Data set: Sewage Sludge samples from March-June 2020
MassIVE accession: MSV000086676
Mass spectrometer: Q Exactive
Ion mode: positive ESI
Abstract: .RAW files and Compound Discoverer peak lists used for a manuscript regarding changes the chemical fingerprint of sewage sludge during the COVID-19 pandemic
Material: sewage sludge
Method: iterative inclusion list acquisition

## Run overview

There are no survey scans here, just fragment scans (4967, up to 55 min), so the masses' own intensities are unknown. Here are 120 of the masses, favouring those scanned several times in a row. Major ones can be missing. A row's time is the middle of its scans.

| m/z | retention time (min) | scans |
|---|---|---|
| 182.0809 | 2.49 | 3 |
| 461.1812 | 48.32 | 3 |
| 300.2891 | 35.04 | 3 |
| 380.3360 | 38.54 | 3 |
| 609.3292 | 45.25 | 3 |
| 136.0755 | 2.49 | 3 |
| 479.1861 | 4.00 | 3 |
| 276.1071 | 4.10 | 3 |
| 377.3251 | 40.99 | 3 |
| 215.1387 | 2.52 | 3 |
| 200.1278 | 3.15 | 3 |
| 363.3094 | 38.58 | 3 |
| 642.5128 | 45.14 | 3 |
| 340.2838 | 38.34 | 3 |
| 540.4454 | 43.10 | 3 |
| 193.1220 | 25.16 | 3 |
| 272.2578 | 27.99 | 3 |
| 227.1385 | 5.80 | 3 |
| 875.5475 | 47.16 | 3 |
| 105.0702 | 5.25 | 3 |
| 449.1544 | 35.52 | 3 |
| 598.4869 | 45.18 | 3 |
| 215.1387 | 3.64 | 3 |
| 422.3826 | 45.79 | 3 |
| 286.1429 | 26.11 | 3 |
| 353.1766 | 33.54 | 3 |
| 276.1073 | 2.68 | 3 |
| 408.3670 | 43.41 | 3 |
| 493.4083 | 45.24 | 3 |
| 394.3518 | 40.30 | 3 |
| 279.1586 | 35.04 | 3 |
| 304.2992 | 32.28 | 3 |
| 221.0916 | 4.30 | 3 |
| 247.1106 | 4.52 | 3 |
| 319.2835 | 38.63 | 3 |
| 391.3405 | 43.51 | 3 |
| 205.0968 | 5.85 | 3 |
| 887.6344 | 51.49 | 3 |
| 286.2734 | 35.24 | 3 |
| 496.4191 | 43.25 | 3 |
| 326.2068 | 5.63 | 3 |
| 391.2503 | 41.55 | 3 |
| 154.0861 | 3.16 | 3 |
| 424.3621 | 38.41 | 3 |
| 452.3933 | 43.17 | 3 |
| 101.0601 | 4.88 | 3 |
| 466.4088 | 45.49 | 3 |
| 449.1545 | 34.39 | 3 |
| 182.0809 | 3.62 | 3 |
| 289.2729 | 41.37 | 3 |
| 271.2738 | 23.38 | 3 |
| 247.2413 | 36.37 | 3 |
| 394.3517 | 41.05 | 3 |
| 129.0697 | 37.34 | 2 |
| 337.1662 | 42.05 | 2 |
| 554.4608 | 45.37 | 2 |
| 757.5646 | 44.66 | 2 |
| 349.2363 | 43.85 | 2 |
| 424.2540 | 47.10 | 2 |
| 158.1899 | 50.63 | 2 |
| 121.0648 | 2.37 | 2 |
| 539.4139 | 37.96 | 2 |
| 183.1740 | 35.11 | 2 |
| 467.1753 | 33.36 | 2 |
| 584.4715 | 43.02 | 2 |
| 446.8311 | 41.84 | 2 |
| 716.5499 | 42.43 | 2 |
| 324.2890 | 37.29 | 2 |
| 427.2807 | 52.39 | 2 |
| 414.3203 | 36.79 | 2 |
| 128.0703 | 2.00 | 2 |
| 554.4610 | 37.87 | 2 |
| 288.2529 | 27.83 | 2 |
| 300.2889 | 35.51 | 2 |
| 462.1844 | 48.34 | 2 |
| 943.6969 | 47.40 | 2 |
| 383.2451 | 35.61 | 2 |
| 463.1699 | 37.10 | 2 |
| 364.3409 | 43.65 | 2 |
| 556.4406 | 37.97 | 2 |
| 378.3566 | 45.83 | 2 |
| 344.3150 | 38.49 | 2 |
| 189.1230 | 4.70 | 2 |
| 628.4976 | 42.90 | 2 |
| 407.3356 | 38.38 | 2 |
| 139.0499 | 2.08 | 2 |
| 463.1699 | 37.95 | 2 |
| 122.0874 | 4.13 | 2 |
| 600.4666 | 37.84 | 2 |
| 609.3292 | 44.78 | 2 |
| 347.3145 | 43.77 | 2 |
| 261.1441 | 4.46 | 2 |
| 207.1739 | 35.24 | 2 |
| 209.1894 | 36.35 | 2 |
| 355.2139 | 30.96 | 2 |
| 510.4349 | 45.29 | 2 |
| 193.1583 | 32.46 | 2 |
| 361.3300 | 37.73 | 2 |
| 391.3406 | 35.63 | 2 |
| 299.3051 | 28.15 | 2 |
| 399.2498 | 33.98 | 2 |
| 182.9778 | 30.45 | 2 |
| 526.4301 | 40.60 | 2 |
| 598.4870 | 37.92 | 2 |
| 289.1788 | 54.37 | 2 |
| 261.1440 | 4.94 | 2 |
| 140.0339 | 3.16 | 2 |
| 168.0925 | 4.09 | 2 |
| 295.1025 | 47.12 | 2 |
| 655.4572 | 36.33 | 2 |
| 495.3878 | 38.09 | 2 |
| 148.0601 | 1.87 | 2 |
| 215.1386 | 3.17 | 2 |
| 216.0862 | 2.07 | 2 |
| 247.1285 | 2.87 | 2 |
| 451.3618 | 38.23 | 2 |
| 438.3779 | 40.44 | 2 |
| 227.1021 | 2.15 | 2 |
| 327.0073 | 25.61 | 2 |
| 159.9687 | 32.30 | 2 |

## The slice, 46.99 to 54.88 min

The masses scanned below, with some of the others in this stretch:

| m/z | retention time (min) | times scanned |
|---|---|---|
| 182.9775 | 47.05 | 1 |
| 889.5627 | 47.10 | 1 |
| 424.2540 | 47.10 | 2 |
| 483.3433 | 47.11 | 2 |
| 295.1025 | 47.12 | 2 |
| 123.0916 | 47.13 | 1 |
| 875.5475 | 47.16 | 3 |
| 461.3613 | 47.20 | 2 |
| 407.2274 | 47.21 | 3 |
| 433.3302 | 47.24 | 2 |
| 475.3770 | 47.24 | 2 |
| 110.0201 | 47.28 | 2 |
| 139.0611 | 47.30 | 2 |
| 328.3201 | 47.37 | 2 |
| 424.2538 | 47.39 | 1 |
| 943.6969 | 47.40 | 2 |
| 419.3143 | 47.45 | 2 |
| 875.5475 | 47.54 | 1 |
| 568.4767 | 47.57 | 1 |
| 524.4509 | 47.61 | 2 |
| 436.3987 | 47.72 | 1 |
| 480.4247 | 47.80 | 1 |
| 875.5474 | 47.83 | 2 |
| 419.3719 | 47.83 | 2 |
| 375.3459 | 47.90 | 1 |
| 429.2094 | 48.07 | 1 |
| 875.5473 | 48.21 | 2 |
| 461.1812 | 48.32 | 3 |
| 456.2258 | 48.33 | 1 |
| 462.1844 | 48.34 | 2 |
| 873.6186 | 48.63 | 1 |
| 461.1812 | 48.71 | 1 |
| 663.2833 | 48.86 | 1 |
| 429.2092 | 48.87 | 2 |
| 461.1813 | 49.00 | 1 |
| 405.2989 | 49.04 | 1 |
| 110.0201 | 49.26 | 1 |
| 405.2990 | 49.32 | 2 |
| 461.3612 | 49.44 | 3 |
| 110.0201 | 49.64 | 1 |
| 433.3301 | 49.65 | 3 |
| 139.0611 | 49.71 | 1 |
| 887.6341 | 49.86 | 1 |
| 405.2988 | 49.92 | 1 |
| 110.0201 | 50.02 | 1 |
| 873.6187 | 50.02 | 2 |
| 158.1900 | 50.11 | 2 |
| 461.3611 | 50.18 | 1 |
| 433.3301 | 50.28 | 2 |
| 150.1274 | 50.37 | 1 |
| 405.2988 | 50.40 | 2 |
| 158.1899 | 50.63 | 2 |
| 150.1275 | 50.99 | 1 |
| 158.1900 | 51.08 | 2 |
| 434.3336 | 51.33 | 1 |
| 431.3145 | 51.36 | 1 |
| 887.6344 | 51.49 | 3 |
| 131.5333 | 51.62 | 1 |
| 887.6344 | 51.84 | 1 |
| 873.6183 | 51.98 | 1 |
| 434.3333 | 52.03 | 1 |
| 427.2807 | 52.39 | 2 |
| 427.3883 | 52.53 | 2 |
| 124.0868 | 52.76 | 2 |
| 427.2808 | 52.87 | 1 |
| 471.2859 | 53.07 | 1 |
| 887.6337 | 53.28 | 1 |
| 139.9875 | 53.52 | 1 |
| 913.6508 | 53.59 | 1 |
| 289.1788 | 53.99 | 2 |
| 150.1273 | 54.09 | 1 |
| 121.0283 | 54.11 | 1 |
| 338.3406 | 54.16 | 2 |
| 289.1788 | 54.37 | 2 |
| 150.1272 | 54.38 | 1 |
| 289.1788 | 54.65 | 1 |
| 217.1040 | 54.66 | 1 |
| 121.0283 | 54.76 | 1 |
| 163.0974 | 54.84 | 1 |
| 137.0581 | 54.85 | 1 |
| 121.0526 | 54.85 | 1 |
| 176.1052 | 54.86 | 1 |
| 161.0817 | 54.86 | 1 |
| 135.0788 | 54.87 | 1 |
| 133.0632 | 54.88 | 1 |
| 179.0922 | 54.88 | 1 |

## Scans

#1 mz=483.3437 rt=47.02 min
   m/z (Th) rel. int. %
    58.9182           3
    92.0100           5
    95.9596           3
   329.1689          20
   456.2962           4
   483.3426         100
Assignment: Composition C29H48NaO4+; not identified further. Another ion of the same compound would help confirm this.

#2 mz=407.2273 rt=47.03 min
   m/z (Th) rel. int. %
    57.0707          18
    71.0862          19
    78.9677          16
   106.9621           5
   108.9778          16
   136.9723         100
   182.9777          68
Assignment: Ion C20H39O4S2+, likely [M+H]+ of C20H38O4S2; structure open. Confidence 0.90.
Structure candidates for C20H38O4S2 [M+H]+, most likely first: CCCCC(CC)COC(=O)CSSCC(=O)OCC(CC)CCCC (0.40); CC(C)CCCCCOC(=O)CSSCC(=O)OCCCCCC(C)C (0.06); octyl 2-[(2-octoxy-2-oxoethyl)disulfanyl]acetate, CCCCCCCCOC(=O)CSSCC(=O)OCCCCCCCC (0.04); other (0.50)
Peak assignments: 57.0707: C4H9+; 71.0862: C5H11+; 78.9677: CH3S2+; 106.9621: C2H3OS2+; 108.9778: C2H5OS2+; 136.9723: C3H5O2S2+; 182.9777: C4H7O4S2+

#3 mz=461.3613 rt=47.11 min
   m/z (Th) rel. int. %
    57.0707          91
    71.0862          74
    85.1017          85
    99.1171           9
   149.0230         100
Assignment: Tentatively CC(C)CCCCCCCCOC(=O)c1ccccc1C(=O)OCCCCCCCC(C)C or a related isomer (C29H48O4, [M+H]+). Confidence 0.51. Class: Benzene and substituted derivatives.
Structure candidates for C29H48O4 [M+H]+, most likely first: CC(C)CCCCCCCCOC(=O)c1ccccc1C(=O)OCCCCCCCC(C)C (0.16); 1-O-decyl 2-O-undecyl benzene-1,2-dicarboxylate, CCCCCCCCCCCOC(=O)c1ccccc1C(=O)OCCCCCCCCCC (0.08); CC(C)CCCCCCCCCCOC(=O)c1ccccc1C(=O)OCCCCCC(C)C (0.05); 1-O-decyl 2-O-(9-methyldecyl) benzene-1,2-dicarboxylate, CCCCCCCCCCOC(=O)c1ccccc1C(=O)OCCCCCCCCC(C)C (0.04); 2-O-(8-methylnonyl) 1-O-undecyl benzene-1,2-dicarboxylate, CCCCCCCCCCCOC(=O)c1ccccc1C(=O)OCCCCCCCC(C)C (0.03); other (0.64)
Peak assignments: 57.0707: C4H9+; 71.0862: C5H11+; 85.1017: C6H13+; 99.1171: C7H15+; 149.0230: C8H5O3+

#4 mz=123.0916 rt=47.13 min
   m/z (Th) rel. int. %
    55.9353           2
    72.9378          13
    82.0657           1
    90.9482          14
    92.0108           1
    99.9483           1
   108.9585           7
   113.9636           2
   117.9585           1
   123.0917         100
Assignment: Best ion formula, uncertain: C7H11N2+. This spectrum alone may not be enough to confirm it.

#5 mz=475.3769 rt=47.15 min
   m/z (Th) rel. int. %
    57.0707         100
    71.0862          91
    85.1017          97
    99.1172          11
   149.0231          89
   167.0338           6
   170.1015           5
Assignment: Ion C30H51O4+, likely [M+H]+ of C30H50O4; structure open. Confidence 0.88. Class: Benzene and substituted derivatives.
Structure candidates for C30H50O4 [M+H]+, most likely first: bis(9-methyldecyl) benzene-1,2-dicarboxylate, CC(C)CCCCCCCCOC(=O)c1ccccc1C(=O)OCCCCCCCCC(C)C (0.15); Diundecyl phthalate, CCCCCCCCCCCOC(=O)c1ccccc1C(=O)OCCCCCCCCCCC (0.07); bis(3,7,7-trimethyloctyl) benzene-1,2-dicarboxylate, CC(CCCC(C)(C)C)CCOC(=O)c1ccccc1C(=O)OCCC(C)CCCC(C)(C)C (0.05); other (0.73)
Peak assignments: 57.0707: C4H9+; 71.0862: C5H11+; 85.1017: C6H13+; 99.1172: C7H15+; 149.0231: C8H5O3+; 167.0338: C8H7O4+

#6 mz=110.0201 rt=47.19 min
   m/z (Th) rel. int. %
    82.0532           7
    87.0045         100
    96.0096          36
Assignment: Likely inorganic or metal-containing ion. Confidence 0.92.

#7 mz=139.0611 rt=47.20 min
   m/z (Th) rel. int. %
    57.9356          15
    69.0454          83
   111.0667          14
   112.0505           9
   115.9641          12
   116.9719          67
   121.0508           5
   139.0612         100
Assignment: Precursor loses HCN to 112.0505, CO to 111.0667. Small ions: 121.0508 C5H5N4+, 112.0505 C4H6N3O+, 111.0667 C4H7N4+.

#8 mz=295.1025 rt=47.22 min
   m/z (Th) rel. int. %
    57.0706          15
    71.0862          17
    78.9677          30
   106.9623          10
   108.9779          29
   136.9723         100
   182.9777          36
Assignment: Ion C12H23O4S2+, likely [M+H]+ of C12H22O4S2; structure open. Confidence 0.81.
Peak assignments: 57.0706: C4H9+; 71.0862: C5H11+; 78.9677: CH3S2+; 106.9623: C2H3OS2+ (C10H20O3 lost); 108.9779: C2H5OS2+ (C10H18O3 lost); 136.9723: C3H5O2S2+ (C9H18O2 lost); 182.9777: C4H7O4S2+ (C8H16 lost)

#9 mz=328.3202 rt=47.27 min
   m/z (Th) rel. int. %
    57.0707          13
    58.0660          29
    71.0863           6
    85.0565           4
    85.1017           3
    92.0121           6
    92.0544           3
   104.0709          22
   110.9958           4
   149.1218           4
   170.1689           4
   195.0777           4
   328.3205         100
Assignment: Likely carboxymethyl-hexadecyl-dimethylazanium, CCCCCCCCCCCCCCCC[N+](C)(C)CC(=O)[O-] or a close isomer (C20H41NO2, [M+H]+). Confidence 0.79. Class: Carboxylic acids and derivatives.
Peak assignments: 57.0707: C4H9+; 58.0660: C3H8N+; 71.0863: C5H11+; 85.1017: C6H13+; 104.0709: C4H10NO2+; 328.3205: C20H42NO2+ (precursor)

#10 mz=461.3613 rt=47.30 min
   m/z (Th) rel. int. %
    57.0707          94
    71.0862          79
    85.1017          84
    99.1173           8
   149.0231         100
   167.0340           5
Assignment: Tentatively CC(C)CCCCCCCCOC(=O)c1ccccc1C(=O)OCCCCCCCC(C)C or a related isomer (C29H48O4, [M+H]+). Confidence 0.51. Class: Benzene and substituted derivatives.
Structure candidates for C29H48O4 [M+H]+, most likely first: CC(C)CCCCCCCCOC(=O)c1ccccc1C(=O)OCCCCCCCC(C)C (0.16); 1-O-decyl 2-O-undecyl benzene-1,2-dicarboxylate, CCCCCCCCCCCOC(=O)c1ccccc1C(=O)OCCCCCCCCCC (0.08); CC(C)CCCCCCCCCCOC(=O)c1ccccc1C(=O)OCCCCCC(C)C (0.05); 1-O-decyl 2-O-(9-methyldecyl) benzene-1,2-dicarboxylate, CCCCCCCCCCOC(=O)c1ccccc1C(=O)OCCCCCCCCC(C)C (0.04); 2-O-(8-methylnonyl) 1-O-undecyl benzene-1,2-dicarboxylate, CCCCCCCCCCCOC(=O)c1ccccc1C(=O)OCCCCCCCC(C)C (0.03); other (0.64)
Peak assignments: 57.0707: C4H9+; 71.0862: C5H11+; 85.1017: C6H13+; 99.1173: C7H15+; 149.0231: C8H5O3+; 167.0340: C8H7O4+

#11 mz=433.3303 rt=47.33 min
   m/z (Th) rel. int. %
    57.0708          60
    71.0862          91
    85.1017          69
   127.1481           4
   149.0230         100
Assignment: Ion C27H45O4+, likely [M+H]+ of C27H44O4; structure open. Confidence 0.92.
Structure candidates for C27H44O4 [M+H]+, most likely first: CC(C)CCCCCCCOC(=O)c1ccccc1C(=O)OCCCCCCC(C)C (0.14); 2-O-decyl 1-O-nonyl benzene-1,2-dicarboxylate, CCCCCCCCCCOC(=O)c1ccccc1C(=O)OCCCCCCCCC (0.09); other (0.77)
Peak assignments: 57.0708: C4H9+; 71.0862: C5H11+; 85.1017: C6H13+; 127.1481: C9H19+; 149.0230: C8H5O3+

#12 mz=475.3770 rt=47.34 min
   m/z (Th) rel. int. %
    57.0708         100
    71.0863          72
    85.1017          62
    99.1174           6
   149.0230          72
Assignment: Ion C30H51O4+, likely [M+H]+ of C30H50O4; structure open. Confidence 0.88. Class: Benzene and substituted derivatives.
Structure candidates for C30H50O4 [M+H]+, most likely first: bis(9-methyldecyl) benzene-1,2-dicarboxylate, CC(C)CCCCCCCCOC(=O)c1ccccc1C(=O)OCCCCCCCCC(C)C (0.15); Diundecyl phthalate, CCCCCCCCCCCOC(=O)c1ccccc1C(=O)OCCCCCCCCCCC (0.07); bis(3,7,7-trimethyloctyl) benzene-1,2-dicarboxylate, CC(CCCC(C)(C)C)CCOC(=O)c1ccccc1C(=O)OCCC(C)CCCC(C)(C)C (0.05); other (0.73)
Peak assignments: 57.0708: C4H9+; 71.0863: C5H11+; 85.1017: C6H13+; 99.1174: C7H15+; 149.0230: C8H5O3+

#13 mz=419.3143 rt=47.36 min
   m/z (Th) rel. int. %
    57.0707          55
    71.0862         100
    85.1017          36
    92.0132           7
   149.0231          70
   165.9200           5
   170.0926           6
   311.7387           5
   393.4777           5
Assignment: Small ions: 170.0926 C7H12N3O2+, 85.1017 C6H13+.

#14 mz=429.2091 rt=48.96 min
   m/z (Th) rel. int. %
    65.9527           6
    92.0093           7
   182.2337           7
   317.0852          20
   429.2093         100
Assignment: Ion C20H38NaO4S2+, likely [M+Na]+ of C20H38O4S2; structure open. Another ion of the same compound would help confirm this. Confidence 0.83.
Peak assignments: 317.0852: C12H22NaO4S2+ (C8H16 lost); 429.2093: C20H38NaO4S2+ (precursor)

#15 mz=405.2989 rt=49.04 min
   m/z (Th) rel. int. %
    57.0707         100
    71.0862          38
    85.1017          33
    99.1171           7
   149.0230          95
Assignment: Ion C25H41O4+, likely [M+H]+ of C25H40O4; structure open. Confidence 0.98. Class: Benzene and substituted derivatives.
Structure candidates for C25H40O4 [M+H]+, most likely first: 1-O-heptyl 2-O-(8-methylnonyl) benzene-1,2-dicarboxylate, CCCCCCCOC(=O)c1ccccc1C(=O)OCCCCCCCC(C)C (0.20); CC(C)CCCCCCCOC(=O)c1ccccc1C(=O)OCCCCC(C)C (in silico) (0.10); CC(C)CCCCCCOC(=O)c1ccccc1C(=O)OCCCCCC(C)C (0.05); CCCCCCCCCCOC(=O)c1ccccc1C(=O)OC(C(C)C)C(C)C (0.04); other (0.61)
Peak assignments: 57.0707: C4H9+; 71.0862: C5H11+; 85.1017: C6H13+; 99.1171: C7H15+; 149.0230: C8H5O3+

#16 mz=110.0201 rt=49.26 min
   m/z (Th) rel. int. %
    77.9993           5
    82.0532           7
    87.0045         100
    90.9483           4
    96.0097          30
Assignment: Likely inorganic or metal-containing ion. Confidence 0.92.

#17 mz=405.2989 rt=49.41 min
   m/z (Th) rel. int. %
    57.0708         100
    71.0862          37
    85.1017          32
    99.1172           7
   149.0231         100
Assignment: Ion C25H41O4+, likely [M+H]+ of C25H40O4; structure open. Confidence 0.98. Class: Benzene and substituted derivatives.
Structure candidates for C25H40O4 [M+H]+, most likely first: 1-O-heptyl 2-O-(8-methylnonyl) benzene-1,2-dicarboxylate, CCCCCCCOC(=O)c1ccccc1C(=O)OCCCCCCCC(C)C (0.20); CC(C)CCCCCCCOC(=O)c1ccccc1C(=O)OCCCCC(C)C (in silico) (0.10); CC(C)CCCCCCOC(=O)c1ccccc1C(=O)OCCCCCC(C)C (0.05); CCCCCCCCCCOC(=O)c1ccccc1C(=O)OC(C(C)C)C(C)C (0.04); other (0.61)
Peak assignments: 57.0708: C4H9+; 71.0862: C5H11+; 85.1017: C6H13+; 99.1172: C7H15+; 149.0231: C8H5O3+

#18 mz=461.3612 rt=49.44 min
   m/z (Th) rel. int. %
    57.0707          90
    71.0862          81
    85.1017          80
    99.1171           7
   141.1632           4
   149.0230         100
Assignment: Tentatively CC(C)CCCCCCCCOC(=O)c1ccccc1C(=O)OCCCCCCCC(C)C or a related isomer (C29H48O4, [M+H]+). Confidence 0.51. Class: Benzene and substituted derivatives.
Structure candidates for C29H48O4 [M+H]+, most likely first: CC(C)CCCCCCCCOC(=O)c1ccccc1C(=O)OCCCCCCCC(C)C (0.16); 1-O-decyl 2-O-undecyl benzene-1,2-dicarboxylate, CCCCCCCCCCCOC(=O)c1ccccc1C(=O)OCCCCCCCCCC (0.08); CC(C)CCCCCCCCCCOC(=O)c1ccccc1C(=O)OCCCCCC(C)C (0.05); 1-O-decyl 2-O-(9-methyldecyl) benzene-1,2-dicarboxylate, CCCCCCCCCCOC(=O)c1ccccc1C(=O)OCCCCCCCCC(C)C (0.04); 2-O-(8-methylnonyl) 1-O-undecyl benzene-1,2-dicarboxylate, CCCCCCCCCCCOC(=O)c1ccccc1C(=O)OCCCCCCCC(C)C (0.03); other (0.64)
Peak assignments: 57.0707: C4H9+; 71.0862: C5H11+; 85.1017: C6H13+; 99.1171: C7H15+; 141.1632: C10H21+; 149.0230: C8H5O3+

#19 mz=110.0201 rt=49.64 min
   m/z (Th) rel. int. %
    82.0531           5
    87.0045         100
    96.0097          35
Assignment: Likely inorganic or metal-containing ion. Confidence 0.92.

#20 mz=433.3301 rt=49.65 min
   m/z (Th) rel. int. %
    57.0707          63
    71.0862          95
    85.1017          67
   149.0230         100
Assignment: Ion C27H45O4+, likely [M+H]+ of C27H44O4; structure open. Confidence 0.92. Class: Benzene and substituted derivatives.
Structure candidates for C27H44O4 [M+H]+, most likely first: CC(C)CCCCCCCOC(=O)c1ccccc1C(=O)OCCCCCCC(C)C (0.14); 2-O-decyl 1-O-nonyl benzene-1,2-dicarboxylate, CCCCCCCCCCOC(=O)c1ccccc1C(=O)OCCCCCCCCC (0.09); other (0.77)
Peak assignments: 57.0707: C4H9+; 71.0862: C5H11+; 85.1017: C6H13+; 149.0230: C8H5O3+

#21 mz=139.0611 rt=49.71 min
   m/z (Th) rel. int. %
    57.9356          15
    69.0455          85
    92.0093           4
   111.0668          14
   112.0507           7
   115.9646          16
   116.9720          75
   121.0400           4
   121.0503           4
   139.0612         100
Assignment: Precursor loses CO to 111.0668. Small ions: 112.0507 C4H6N3O+, 111.0668 C4H7N4+.

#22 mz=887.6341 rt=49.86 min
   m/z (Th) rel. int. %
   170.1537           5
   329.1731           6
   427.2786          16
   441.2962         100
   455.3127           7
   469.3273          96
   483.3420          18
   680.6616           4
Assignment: Composition C54H88NaO8+; not identified further. Another ion of the same compound would help confirm this.

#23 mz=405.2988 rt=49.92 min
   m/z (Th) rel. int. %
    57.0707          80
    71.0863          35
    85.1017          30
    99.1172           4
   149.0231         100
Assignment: Ion C25H41O4+, likely [M+H]+ of C25H40O4; structure open. Confidence 0.98. Class: Benzene and substituted derivatives.
Structure candidates for C25H40O4 [M+H]+, most likely first: 1-O-heptyl 2-O-(8-methylnonyl) benzene-1,2-dicarboxylate, CCCCCCCOC(=O)c1ccccc1C(=O)OCCCCCCCC(C)C (0.20); CC(C)CCCCCCCOC(=O)c1ccccc1C(=O)OCCCCC(C)C (in silico) (0.10); CC(C)CCCCCCOC(=O)c1ccccc1C(=O)OCCCCCC(C)C (0.05); CCCCCCCCCCOC(=O)c1ccccc1C(=O)OC(C(C)C)C(C)C (0.04); other (0.61)
Peak assignments: 57.0707: C4H9+; 71.0863: C5H11+; 85.1017: C6H13+; 99.1172: C7H15+; 149.0231: C8H5O3+

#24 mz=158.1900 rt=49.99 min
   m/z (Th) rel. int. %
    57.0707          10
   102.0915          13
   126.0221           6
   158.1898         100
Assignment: Composition C10H24N+; not identified further.

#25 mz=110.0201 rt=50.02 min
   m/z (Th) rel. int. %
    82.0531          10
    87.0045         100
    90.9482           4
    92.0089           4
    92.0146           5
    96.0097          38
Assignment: Likely inorganic or metal-containing ion. Confidence 0.92.

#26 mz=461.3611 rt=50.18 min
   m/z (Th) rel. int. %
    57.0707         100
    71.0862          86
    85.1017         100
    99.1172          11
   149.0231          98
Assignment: Tentatively CC(C)CCCCCCCCOC(=O)c1ccccc1C(=O)OCCCCCCCC(C)C or a related isomer (C29H48O4, [M+H]+). Confidence 0.51.
Structure candidates for C29H48O4 [M+H]+, most likely first: CC(C)CCCCCCCCOC(=O)c1ccccc1C(=O)OCCCCCCCC(C)C (0.16); 1-O-decyl 2-O-undecyl benzene-1,2-dicarboxylate, CCCCCCCCCCCOC(=O)c1ccccc1C(=O)OCCCCCCCCCC (0.08); CC(C)CCCCCCCCCCOC(=O)c1ccccc1C(=O)OCCCCCC(C)C (0.05); 1-O-decyl 2-O-(9-methyldecyl) benzene-1,2-dicarboxylate, CCCCCCCCCCOC(=O)c1ccccc1C(=O)OCCCCCCCCC(C)C (0.04); 2-O-(8-methylnonyl) 1-O-undecyl benzene-1,2-dicarboxylate, CCCCCCCCCCCOC(=O)c1ccccc1C(=O)OCCCCCCCC(C)C (0.03); other (0.64)
Peak assignments: 57.0707: C4H9+; 71.0862: C5H11+; 85.1017: C6H13+; 99.1172: C7H15+; 149.0231: C8H5O3+

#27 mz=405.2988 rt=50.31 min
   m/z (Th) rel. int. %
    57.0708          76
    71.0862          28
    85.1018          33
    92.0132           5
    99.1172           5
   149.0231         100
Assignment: Ion C25H41O4+, likely [M+H]+ of C25H40O4; structure open. Confidence 0.98. Class: Benzene and substituted derivatives.
Structure candidates for C25H40O4 [M+H]+, most likely first: 1-O-heptyl 2-O-(8-methylnonyl) benzene-1,2-dicarboxylate, CCCCCCCOC(=O)c1ccccc1C(=O)OCCCCCCCC(C)C (0.20); CC(C)CCCCCCCOC(=O)c1ccccc1C(=O)OCCCCC(C)C (in silico) (0.10); CC(C)CCCCCCOC(=O)c1ccccc1C(=O)OCCCCCC(C)C (0.05); CCCCCCCCCCOC(=O)c1ccccc1C(=O)OC(C(C)C)C(C)C (0.04); other (0.61)
Peak assignments: 57.0708: C4H9+; 71.0862: C5H11+; 85.1018: C6H13+; 99.1172: C7H15+; 149.0231: C8H5O3+

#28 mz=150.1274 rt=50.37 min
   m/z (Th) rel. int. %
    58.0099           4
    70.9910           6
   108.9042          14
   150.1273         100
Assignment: Best ion formula, uncertain: C10H16N+.

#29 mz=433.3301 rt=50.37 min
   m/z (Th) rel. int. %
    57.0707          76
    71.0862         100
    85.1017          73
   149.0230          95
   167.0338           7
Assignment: Ion C27H45O4+, likely [M+H]+ of C27H44O4; structure open. Confidence 0.92. Class: Benzene and substituted derivatives.
Structure candidates for C27H44O4 [M+H]+, most likely first: CC(C)CCCCCCCOC(=O)c1ccccc1C(=O)OCCCCCCC(C)C (0.14); 2-O-decyl 1-O-nonyl benzene-1,2-dicarboxylate, CCCCCCCCCCOC(=O)c1ccccc1C(=O)OCCCCCCCCC (0.09); other (0.77)
Peak assignments: 57.0707: C4H9+; 71.0862: C5H11+; 85.1017: C6H13+; 149.0230: C8H5O3+; 167.0338: C8H7O4+

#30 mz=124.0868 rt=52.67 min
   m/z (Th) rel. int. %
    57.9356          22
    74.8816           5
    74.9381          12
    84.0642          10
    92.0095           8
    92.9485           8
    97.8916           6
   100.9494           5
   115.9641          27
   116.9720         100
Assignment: Likely inorganic or metal-containing ion. Confidence 0.80.

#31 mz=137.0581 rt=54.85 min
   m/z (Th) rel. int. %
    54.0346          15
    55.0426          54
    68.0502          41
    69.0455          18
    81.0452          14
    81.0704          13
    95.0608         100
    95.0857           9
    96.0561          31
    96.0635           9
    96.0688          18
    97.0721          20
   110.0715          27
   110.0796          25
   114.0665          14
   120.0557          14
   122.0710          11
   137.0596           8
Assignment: Small ions: 120.0557 C6H6N3+, 114.0665 C4H8N3O+, 96.0561 C4H6N3+, 95.0608 C5H7N2+, 81.0704 C6H9+, 81.0452 C4H5N2+.

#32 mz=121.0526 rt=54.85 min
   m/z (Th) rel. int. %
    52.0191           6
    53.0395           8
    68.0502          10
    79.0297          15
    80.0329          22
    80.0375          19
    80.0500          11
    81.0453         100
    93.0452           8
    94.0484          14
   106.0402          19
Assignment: Small ions: 106.0402 C5H4N3+, 93.0452 C5H5N2+, 80.0500 C5H6N+, 79.0297 C4H3N2+.

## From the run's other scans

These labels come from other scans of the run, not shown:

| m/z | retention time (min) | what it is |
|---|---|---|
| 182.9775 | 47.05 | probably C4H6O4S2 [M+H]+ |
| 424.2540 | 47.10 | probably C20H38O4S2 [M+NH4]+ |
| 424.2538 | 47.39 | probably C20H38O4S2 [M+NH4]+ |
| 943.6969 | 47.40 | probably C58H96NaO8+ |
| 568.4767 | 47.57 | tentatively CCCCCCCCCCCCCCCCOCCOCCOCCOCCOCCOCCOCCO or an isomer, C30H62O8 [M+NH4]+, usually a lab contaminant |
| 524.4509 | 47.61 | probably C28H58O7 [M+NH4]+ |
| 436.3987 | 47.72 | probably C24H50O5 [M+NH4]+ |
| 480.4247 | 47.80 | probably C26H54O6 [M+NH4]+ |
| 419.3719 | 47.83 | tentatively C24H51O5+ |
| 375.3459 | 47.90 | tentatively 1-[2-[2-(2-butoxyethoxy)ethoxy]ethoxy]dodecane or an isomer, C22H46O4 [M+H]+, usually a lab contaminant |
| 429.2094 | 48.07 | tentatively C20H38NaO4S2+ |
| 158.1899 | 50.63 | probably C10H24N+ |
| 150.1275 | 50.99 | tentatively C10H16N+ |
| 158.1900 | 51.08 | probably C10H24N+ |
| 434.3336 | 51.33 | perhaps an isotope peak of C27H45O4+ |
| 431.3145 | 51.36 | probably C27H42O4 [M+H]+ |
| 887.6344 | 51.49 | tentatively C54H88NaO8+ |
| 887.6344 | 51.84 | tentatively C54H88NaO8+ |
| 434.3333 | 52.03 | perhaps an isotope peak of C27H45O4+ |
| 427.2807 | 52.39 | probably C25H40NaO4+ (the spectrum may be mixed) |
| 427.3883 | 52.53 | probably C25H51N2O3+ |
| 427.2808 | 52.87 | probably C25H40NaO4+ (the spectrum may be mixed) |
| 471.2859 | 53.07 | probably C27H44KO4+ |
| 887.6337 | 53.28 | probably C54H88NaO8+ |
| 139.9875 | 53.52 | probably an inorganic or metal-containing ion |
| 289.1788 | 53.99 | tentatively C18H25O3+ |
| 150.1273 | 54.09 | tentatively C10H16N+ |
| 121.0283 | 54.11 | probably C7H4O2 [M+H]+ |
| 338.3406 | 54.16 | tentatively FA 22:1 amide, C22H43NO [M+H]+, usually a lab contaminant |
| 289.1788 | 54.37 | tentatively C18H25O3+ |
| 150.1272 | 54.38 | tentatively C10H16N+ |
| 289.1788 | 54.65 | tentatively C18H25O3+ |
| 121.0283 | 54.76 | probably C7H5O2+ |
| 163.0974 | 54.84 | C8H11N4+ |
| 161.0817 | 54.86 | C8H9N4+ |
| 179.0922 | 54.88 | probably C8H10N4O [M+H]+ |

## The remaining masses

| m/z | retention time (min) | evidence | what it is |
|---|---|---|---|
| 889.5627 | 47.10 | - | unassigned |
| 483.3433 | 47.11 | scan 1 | probably C29H48NaO4+ |
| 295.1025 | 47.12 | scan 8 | probably C12H22O4S2 [M+H]+ |
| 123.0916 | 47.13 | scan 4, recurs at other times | tentatively C7H11N2+ (perhaps background, or a peak's tail) |
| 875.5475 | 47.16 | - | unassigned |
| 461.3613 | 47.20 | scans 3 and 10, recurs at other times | tentatively CC(C)CCCCCCCCOC(=O)c1ccccc1C(=O)OCCCCCCCC(C)C or an isomer, C29H48O4 [M+H]+, usually a lab contaminant (perhaps background, or a peak's tail) |
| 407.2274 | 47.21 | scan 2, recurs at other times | probably C20H38O4S2 [M+H]+ (perhaps background, or a peak's tail) |
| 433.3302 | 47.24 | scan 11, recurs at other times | probably C27H44O4 [M+H]+ (perhaps background, or a peak's tail) |
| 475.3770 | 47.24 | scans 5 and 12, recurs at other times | probably C30H50O4 [M+H]+ (perhaps background, or a peak's tail) |
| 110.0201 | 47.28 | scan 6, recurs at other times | probably an inorganic or metal-containing ion (perhaps background, or a peak's tail) |
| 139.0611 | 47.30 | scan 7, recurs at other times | unassigned (perhaps background, or a peak's tail) |
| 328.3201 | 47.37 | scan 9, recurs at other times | likely carboxymethyl-hexadecyl-dimethylazanium or an isomer, C20H41NO2 [M+H]+, usually a lab contaminant (perhaps background, or a peak's tail) |
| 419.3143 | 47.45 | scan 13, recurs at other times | unassigned (perhaps background, or a peak's tail) |
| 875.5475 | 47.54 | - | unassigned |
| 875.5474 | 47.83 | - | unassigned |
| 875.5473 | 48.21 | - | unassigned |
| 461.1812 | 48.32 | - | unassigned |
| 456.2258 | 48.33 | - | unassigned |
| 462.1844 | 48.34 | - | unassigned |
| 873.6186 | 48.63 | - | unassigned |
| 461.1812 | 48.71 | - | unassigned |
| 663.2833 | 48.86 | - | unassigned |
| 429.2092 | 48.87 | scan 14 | probably C20H38O4S2 [M+Na]+ |
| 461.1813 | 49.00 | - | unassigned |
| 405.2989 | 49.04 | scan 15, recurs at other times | probably C25H40O4 [M+H]+ (perhaps background, or a peak's tail) |
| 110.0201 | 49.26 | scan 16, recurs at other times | probably an inorganic or metal-containing ion (perhaps background, or a peak's tail) |
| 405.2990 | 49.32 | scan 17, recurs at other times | probably C25H40O4 [M+H]+ (perhaps background, or a peak's tail) |
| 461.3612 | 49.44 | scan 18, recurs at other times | tentatively CC(C)CCCCCCCCOC(=O)c1ccccc1C(=O)OCCCCCCCC(C)C or an isomer, C29H48O4 [M+H]+, usually a lab contaminant (perhaps background, or a peak's tail) |
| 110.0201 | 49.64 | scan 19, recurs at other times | probably an inorganic or metal-containing ion (perhaps background, or a peak's tail) |
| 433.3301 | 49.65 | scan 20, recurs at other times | probably C27H44O4 [M+H]+ (perhaps background, or a peak's tail) |
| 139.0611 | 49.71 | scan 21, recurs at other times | unassigned (perhaps background, or a peak's tail) |
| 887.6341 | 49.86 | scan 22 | probably C54H88NaO8+ |
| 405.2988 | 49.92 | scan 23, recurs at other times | probably C25H40O4 [M+H]+ (perhaps background, or a peak's tail) |
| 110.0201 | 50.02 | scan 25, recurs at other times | probably an inorganic or metal-containing ion (perhaps background, or a peak's tail) |
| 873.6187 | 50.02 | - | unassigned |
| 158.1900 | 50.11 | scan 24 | probably C10H24N+ |
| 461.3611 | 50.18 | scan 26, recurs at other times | tentatively CC(C)CCCCCCCCOC(=O)c1ccccc1C(=O)OCCCCCCCC(C)C or an isomer, C29H48O4 [M+H]+, usually a lab contaminant (perhaps background, or a peak's tail) |
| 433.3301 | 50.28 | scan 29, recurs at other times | probably C27H44O4 [M+H]+ (perhaps background, or a peak's tail) |
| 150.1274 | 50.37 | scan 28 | tentatively C10H16N+ |
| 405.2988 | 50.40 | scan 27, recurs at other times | probably C25H40O4 [M+H]+ (perhaps background, or a peak's tail) |
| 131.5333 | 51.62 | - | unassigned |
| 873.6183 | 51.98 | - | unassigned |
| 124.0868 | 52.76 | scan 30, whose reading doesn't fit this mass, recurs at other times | unassigned (perhaps background, or a peak's tail) |
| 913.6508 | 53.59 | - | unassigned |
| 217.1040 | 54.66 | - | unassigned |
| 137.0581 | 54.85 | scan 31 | unassigned |
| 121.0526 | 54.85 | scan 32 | unassigned |
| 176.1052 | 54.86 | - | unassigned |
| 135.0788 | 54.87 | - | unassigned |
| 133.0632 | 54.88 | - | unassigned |